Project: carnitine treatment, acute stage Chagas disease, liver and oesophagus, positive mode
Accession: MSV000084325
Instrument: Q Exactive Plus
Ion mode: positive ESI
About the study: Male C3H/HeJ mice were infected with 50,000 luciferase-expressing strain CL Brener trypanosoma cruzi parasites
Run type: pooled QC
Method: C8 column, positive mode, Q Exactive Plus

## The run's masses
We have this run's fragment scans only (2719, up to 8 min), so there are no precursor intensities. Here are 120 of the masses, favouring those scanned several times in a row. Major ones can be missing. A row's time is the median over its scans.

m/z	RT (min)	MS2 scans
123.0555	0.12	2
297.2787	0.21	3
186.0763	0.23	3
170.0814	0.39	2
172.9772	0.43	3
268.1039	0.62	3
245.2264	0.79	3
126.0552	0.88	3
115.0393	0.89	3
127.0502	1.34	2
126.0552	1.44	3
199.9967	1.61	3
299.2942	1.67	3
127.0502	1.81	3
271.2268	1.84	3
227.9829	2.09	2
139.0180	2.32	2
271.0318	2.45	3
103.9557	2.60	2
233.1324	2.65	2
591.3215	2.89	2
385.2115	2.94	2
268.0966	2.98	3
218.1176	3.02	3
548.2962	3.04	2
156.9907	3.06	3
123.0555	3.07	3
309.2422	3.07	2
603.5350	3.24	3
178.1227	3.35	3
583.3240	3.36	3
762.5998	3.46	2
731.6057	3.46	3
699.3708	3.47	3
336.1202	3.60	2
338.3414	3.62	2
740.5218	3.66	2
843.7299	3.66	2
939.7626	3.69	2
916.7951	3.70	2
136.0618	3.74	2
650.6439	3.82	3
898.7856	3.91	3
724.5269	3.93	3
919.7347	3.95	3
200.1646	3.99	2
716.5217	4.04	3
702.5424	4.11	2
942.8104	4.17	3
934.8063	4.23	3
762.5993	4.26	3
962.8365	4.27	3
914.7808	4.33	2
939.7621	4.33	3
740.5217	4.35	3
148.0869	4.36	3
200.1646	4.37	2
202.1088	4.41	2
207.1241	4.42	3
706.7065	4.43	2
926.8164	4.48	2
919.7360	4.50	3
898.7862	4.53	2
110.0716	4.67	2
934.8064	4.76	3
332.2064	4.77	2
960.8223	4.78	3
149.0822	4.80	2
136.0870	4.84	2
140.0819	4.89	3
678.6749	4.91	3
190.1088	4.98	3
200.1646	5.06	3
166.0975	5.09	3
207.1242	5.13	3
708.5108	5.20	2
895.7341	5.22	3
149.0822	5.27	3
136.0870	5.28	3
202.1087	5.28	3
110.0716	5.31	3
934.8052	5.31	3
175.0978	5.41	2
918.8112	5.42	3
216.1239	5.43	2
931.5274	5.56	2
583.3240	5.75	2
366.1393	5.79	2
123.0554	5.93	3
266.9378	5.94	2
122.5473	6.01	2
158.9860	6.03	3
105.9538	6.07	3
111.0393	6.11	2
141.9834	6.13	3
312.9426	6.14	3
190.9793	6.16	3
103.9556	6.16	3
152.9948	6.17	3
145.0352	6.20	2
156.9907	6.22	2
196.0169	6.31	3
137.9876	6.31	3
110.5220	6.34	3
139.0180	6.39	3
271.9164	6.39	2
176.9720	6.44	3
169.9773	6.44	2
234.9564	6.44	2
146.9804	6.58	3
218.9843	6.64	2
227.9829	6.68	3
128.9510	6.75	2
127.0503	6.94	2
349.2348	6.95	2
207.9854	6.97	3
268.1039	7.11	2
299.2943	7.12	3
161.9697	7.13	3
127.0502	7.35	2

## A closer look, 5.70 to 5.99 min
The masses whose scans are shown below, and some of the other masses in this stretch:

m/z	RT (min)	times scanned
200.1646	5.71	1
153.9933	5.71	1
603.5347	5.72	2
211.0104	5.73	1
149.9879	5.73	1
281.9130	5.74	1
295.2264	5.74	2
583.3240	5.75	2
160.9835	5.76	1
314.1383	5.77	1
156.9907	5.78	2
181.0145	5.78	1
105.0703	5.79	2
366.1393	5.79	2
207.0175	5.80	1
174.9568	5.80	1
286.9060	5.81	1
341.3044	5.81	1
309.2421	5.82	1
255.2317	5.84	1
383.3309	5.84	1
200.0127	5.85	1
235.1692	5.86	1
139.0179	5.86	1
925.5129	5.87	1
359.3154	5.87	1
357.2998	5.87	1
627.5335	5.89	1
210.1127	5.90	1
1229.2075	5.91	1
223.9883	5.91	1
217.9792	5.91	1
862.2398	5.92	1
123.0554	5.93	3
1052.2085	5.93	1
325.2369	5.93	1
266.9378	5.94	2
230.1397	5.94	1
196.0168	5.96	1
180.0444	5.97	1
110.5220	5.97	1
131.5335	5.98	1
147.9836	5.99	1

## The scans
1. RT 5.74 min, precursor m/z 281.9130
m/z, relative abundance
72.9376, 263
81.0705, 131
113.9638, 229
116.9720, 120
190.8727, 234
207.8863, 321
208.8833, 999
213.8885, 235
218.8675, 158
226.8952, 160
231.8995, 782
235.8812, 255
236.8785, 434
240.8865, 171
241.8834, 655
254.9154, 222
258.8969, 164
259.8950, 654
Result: Likely inorganic or metal-containing ion.

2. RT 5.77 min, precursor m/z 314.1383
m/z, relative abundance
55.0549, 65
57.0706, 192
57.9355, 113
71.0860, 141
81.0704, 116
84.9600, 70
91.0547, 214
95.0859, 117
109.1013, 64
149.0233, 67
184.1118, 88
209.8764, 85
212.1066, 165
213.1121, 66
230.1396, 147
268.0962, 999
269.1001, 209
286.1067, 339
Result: Ion formula C18H20NO4+; adduct and structure open.

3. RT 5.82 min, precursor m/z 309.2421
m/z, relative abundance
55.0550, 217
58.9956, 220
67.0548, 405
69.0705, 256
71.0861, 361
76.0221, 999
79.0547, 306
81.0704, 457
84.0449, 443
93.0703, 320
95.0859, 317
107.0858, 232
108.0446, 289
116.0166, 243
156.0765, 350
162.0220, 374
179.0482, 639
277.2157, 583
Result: Ion formula C19H33O3+; adduct and structure open.
Peak formulas, by exact mass:
55.0550 C4H7+
67.0548 C5H7+
69.0705 C5H9+
71.0861 C5H11+
79.0547 C6H7+
81.0704 C6H9+
93.0703 C7H9+
95.0859 C7H11+
107.0858 C8H11+

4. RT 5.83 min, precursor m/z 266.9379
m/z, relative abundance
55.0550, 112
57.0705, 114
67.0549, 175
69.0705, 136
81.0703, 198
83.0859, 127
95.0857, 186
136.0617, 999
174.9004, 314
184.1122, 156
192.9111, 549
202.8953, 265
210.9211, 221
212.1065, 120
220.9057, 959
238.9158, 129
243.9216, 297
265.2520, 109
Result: Likely inorganic or metal-containing ion. This scan alone may not settle the call.

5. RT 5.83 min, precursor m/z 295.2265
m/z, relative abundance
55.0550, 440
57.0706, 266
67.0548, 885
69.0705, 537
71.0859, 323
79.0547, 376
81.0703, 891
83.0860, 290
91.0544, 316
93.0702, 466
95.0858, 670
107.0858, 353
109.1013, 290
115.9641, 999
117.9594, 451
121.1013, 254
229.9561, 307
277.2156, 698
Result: Ion formula C18H31O3+; adduct and structure open.
Peak formulas, by exact mass:
55.0550 C4H7+
57.0706 C4H9+
67.0548 C5H7+
69.0705 C5H9+
71.0859 C5H11+
79.0547 C6H7+
81.0703 C6H9+
83.0860 C6H11+
91.0544 C7H7+
93.0702 C7H9+
95.0858 C7H11+
107.0858 C8H11+
109.1013 C8H13+
121.1013 C9H13+

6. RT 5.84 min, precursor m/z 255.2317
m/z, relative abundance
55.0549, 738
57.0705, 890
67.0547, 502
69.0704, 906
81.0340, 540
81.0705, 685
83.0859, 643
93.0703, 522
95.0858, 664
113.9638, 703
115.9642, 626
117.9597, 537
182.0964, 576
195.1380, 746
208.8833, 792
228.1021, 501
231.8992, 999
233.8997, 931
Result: Small ions: 95.0858 C7H11+, 83.0859 C6H11+, 81.0705 C6H9+, 69.0704 C5H9+, 67.0547 C5H7+.

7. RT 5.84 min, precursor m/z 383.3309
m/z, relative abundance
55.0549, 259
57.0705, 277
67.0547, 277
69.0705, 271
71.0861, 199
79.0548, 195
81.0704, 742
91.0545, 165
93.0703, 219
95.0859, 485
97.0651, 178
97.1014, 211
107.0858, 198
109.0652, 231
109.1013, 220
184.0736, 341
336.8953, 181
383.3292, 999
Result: Small ions: 109.1013 C8H13+, 109.0652 C7H9O+, 107.0858 C8H11+, 97.1014 C7H13+, 97.0651 C6H9O+, 95.0859 C7H11+, 93.0703 C7H9+, 91.0545 C7H7+, 81.0704 C6H9+, 79.0548 C6H7+, 71.0861 C5H11+, 69.0705 C5H9+, 67.0547 C5H7+. Often a marker: 91.0545 (benzyl or tropylium); isomers are possible.

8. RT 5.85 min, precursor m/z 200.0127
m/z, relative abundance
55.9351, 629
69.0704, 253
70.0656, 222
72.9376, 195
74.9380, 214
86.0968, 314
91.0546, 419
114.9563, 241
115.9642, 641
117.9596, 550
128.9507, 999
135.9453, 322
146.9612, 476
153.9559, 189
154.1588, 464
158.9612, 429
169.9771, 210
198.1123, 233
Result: Likely inorganic or metal-containing ion. This scan alone may not settle the call.

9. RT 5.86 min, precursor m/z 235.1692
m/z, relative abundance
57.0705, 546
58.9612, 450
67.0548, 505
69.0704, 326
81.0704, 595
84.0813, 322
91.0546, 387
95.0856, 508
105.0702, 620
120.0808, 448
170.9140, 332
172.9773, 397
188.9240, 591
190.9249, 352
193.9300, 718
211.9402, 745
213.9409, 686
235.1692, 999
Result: Small ions: 105.0702 C8H9+, 95.0856 C7H11+, 91.0546 C7H7+, 84.0813 C5H10N+, 81.0704 C6H9+, 69.0704 C5H9+, 67.0548 C5H7+. Often a marker: 91.0546 (benzyl or tropylium), 84.0813 (lysine or pipecolate immonium); isomers are possible.

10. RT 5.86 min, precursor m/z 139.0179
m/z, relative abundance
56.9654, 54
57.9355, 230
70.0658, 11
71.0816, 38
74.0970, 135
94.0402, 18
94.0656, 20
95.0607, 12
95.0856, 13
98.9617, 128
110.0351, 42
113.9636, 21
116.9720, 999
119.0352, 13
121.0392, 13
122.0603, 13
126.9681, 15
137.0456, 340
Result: Likely inorganic or metal-containing ion.

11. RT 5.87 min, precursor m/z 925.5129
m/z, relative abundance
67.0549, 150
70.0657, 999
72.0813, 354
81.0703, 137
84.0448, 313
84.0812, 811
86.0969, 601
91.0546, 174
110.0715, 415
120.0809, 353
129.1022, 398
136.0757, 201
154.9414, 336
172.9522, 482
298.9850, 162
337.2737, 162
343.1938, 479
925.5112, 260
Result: Small ions: 136.0757 C8H10NO+, 129.1022 C6H13N2O+, 120.0809 C8H10N+, 110.0715 C5H8N3+, 91.0546 C7H7+, 86.0969 C5H12N+, 84.0812 C5H10N+, 84.0448 C4H6NO+, 81.0703 C6H9+, 72.0813 C4H10N+, 70.0657 C4H8N+. Often a marker: 136.0757 (tyrosine immonium), 120.0809 (phenylalanine immonium), 110.0715 (histidine immonium); isomers are possible.

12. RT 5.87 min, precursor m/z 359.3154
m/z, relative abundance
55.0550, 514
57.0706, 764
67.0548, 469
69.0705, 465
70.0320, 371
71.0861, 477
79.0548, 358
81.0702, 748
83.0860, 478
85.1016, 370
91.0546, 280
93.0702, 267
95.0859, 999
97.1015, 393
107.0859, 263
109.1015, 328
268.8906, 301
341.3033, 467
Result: C21H43O4+; most likely C21H42O4 as [M+H]+. No structure assigned.
Peak formulas, by exact mass:
55.0550 C4H7+
57.0706 C4H9+
67.0548 C5H7+
69.0705 C5H9+
71.0861 C5H11+
79.0548 C6H7+
81.0702 C6H9+
83.0860 C6H11+
85.1016 C6H13+
91.0546 C7H7+
93.0702 C7H9+
95.0859 C7H11+
97.1015 C7H13+
107.0859 C8H11+
109.1015 C8H13+

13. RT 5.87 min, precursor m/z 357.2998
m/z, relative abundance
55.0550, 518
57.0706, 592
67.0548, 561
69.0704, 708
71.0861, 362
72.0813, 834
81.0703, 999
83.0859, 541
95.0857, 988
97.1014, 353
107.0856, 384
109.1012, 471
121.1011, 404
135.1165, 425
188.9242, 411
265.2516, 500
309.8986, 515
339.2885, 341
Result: Small ions: 121.1011 C9H13+, 109.1012 C8H13+, 107.0856 C8H11+, 97.1014 C7H13+, 95.0857 C7H11+, 83.0859 C6H11+, 81.0703 C6H9+, 72.0813 C4H10N+, 71.0861 C5H11+, 69.0704 C5H9+, 67.0548 C5H7+.

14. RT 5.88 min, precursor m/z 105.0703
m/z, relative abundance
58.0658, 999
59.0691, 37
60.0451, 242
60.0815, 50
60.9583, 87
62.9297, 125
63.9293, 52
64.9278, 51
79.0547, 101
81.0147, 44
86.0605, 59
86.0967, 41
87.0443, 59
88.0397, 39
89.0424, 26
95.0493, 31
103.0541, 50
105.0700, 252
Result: Small ions: 103.0541 C8H7+, 79.0547 C6H7+.

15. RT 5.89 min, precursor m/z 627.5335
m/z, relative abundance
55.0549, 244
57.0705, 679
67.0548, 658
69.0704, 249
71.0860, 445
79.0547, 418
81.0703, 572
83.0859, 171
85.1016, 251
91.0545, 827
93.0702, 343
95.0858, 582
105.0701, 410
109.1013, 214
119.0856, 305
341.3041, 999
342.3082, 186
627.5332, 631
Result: Ion formula probably C41H71O4+.
Peak formulas, by exact mass:
55.0549 C4H7+
57.0705 C4H9+
67.0548 C5H7+
69.0704 C5H9+
71.0860 C5H11+
79.0547 C6H7+
81.0703 C6H9+
83.0859 C6H11+
85.1016 C6H13+
91.0545 C7H7+
93.0702 C7H9+
95.0858 C7H11+
105.0701 C8H9+
109.1013 C8H13+
119.0856 C9H11+
627.5332 C41H71O4+ precursor

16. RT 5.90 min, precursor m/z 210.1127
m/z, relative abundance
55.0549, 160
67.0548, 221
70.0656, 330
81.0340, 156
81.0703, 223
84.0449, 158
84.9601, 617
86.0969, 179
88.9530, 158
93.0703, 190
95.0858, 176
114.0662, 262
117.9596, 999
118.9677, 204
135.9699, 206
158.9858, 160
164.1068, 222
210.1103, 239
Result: Ion formula probably C11H16NO3+.

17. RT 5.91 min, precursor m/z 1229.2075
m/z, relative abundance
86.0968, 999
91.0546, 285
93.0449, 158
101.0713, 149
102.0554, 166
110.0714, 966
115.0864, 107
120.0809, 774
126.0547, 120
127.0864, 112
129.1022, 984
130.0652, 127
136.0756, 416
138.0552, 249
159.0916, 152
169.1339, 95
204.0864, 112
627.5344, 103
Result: Small ions: 169.1339 C9H17N2O+, 159.0916 C10H11N2+, 138.0552 C7H8NO2+, 136.0756 C8H10NO+, 130.0652 C9H8N+, 129.1022 C6H13N2O+, 127.0864 C6H11N2O+, 120.0809 C8H10N+, 115.0864 C5H11N2O+, 110.0714 C5H8N3+, 102.0554 C4H8NO2+, 101.0713 C4H9N2O+, 93.0449 C5H5N2+, 91.0546 C7H7+, 86.0968 C5H12N+. Often a marker: 159.0916 (tryptophan immonium), 136.0756 (tyrosine immonium), 120.0809 (phenylalanine immonium); isomers are possible.

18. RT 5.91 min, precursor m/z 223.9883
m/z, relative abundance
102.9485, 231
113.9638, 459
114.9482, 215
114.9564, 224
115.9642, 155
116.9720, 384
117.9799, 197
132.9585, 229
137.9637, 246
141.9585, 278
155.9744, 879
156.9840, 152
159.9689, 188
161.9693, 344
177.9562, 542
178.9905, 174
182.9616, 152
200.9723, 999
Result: Likely inorganic or metal-containing ion.

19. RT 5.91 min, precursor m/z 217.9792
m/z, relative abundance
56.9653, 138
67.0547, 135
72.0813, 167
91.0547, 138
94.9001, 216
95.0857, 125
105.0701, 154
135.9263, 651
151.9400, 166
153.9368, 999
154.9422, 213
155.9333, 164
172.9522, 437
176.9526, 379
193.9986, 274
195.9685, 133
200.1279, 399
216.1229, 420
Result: No confident match or formula.

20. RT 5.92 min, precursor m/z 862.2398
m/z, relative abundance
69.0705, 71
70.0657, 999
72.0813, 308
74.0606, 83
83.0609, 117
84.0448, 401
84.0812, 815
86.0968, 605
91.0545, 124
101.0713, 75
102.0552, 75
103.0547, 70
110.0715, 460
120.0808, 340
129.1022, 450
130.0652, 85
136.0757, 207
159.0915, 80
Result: Small ions: 159.0915 C10H11N2+, 136.0757 C8H10NO+, 130.0652 C9H8N+, 129.1022 C6H13N2O+, 120.0808 C8H10N+, 110.0715 C5H8N3+, 103.0547 C8H7+, 102.0552 C4H8NO2+, 101.0713 C4H9N2O+, 91.0545 C7H7+, 86.0968 C5H12N+, 84.0812 C5H10N+, 84.0448 C4H6NO+, 83.0609 C4H7N2+, 74.0606 C3H8NO+, 72.0813 C4H10N+, 70.0657 C4H8N+. Often a marker: 136.0757 (tyrosine immonium), 120.0808 (phenylalanine immonium), 110.0715 (histidine immonium); isomers are possible.

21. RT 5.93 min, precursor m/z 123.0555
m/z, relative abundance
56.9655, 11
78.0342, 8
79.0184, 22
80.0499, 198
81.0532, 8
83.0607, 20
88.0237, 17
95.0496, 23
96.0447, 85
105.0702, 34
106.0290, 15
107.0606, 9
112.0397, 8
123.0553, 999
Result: [M+H]+ of C6H6N2O; probably Nicotinamide, NC(=O)c1cccnc1 or a near isomer.
Peak formulas, by exact mass:
78.0342 C5H4N+
79.0184 C5H3O+
80.0499 C5H6N+
96.0447 C5H6NO+
106.0290 C6H4NO+
123.0553 C6H7N2O+ precursor
Candidates for C6H6N2O [M+H]+, with the chance of each:
Nicotinamide, NC(=O)c1cccnc1 0.47
none of these 0.53

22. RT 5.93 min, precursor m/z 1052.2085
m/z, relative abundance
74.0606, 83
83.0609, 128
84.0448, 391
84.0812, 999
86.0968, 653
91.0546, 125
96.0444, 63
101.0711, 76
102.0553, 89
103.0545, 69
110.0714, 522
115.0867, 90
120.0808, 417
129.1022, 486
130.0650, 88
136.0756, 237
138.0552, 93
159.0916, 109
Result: Small ions: 159.0916 C10H11N2+, 138.0552 C7H8NO2+, 136.0756 C8H10NO+, 130.0650 C9H8N+, 129.1022 C6H13N2O+, 120.0808 C8H10N+, 115.0867 C5H11N2O+, 110.0714 C5H8N3+, 103.0545 C8H7+, 102.0553 C4H8NO2+, 101.0711 C4H9N2O+, 96.0444 C5H6NO+, 91.0546 C7H7+, 86.0968 C5H12N+, 84.0812 C5H10N+, 84.0448 C4H6NO+, 83.0609 C4H7N2+, 74.0606 C3H8NO+. Often a marker: 136.0756 (tyrosine immonium), 120.0808 (phenylalanine immonium), 110.0714 (histidine immonium); isomers are possible.

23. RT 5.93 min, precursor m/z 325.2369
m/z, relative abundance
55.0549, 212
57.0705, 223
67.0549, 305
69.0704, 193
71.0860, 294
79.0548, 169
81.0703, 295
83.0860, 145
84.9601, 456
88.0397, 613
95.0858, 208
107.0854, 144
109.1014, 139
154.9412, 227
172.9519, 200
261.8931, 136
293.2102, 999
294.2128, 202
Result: Ion formula C19H33O4+; adduct and structure open.

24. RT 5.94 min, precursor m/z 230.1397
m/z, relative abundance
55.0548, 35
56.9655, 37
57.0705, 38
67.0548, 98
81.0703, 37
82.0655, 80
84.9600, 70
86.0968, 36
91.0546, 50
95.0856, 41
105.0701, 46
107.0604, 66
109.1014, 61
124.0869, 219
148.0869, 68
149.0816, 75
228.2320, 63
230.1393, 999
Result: Ion formula probably C12H16N5+. This scan alone may not settle the call.
Peak formulas, by exact mass:
55.0548 C4H7+
57.0705 C4H9+
67.0548 C5H7+
81.0703 C6H9+
82.0655 C5H8N+
86.0968 C5H12N+
91.0546 C7H7+
95.0856 C7H11+
105.0701 C8H9+
107.0604 C6H7N2+
109.1014 C8H13+
124.0869 C6H10N3+
148.0869 C8H10N3+
149.0816 C7H9N4+
230.1393 C12H16N5+ precursor

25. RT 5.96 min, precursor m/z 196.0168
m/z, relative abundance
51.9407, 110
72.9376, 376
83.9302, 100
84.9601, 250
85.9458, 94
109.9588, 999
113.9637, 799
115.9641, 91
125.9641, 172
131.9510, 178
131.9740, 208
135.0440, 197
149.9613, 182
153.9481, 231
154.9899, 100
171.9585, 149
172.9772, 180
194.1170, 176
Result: Likely inorganic or metal-containing ion.

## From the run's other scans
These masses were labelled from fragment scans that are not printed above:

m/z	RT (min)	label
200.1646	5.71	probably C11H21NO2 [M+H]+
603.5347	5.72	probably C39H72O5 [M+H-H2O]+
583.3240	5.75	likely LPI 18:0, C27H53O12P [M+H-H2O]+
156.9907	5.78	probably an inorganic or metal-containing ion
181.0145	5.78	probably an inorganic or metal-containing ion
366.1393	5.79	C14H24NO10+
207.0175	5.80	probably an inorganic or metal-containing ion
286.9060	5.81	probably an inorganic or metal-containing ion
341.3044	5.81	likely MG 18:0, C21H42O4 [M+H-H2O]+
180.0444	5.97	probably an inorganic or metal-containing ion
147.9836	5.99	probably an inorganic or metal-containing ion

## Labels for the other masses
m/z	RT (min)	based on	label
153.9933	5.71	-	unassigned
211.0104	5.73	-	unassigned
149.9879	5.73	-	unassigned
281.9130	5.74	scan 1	probably an inorganic or metal-containing ion
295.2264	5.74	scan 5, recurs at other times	C18H31O3+ (perhaps background, or a peak's tail)
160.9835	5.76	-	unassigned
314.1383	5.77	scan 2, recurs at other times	probably C18H20NO4+ (perhaps background, or a peak's tail)
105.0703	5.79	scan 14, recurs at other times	unassigned (perhaps background, or a peak's tail)
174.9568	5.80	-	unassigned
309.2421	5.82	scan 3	C19H33O3+
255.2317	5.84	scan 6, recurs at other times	unassigned (perhaps background, or a peak's tail)
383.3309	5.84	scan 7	unassigned
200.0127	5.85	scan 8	probably an inorganic or metal-containing ion
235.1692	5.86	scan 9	unassigned
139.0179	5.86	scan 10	probably an inorganic or metal-containing ion
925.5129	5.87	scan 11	unassigned
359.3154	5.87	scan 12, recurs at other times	probably C21H42O4 [M+H]+ (perhaps background, or a peak's tail)
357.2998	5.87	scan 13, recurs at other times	unassigned (perhaps background, or a peak's tail)
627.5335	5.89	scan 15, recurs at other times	tentatively C41H71O4+ (perhaps background, or a peak's tail)
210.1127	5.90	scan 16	tentatively C11H16NO3+
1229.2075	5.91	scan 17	unassigned
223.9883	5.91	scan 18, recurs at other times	probably an inorganic or metal-containing ion (perhaps background, or a peak's tail)
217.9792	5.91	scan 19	unassigned
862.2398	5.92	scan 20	unassigned
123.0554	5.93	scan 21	likely Nicotinamide or an isomer, C6H6N2O [M+H]+
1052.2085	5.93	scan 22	unassigned
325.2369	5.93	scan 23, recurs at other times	probably C19H33O4+ (perhaps background, or a peak's tail)
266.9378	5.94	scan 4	probably an inorganic or metal-containing ion
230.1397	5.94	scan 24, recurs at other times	tentatively C12H16N5+ (perhaps background, or a peak's tail)
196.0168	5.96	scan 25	probably an inorganic or metal-containing ion
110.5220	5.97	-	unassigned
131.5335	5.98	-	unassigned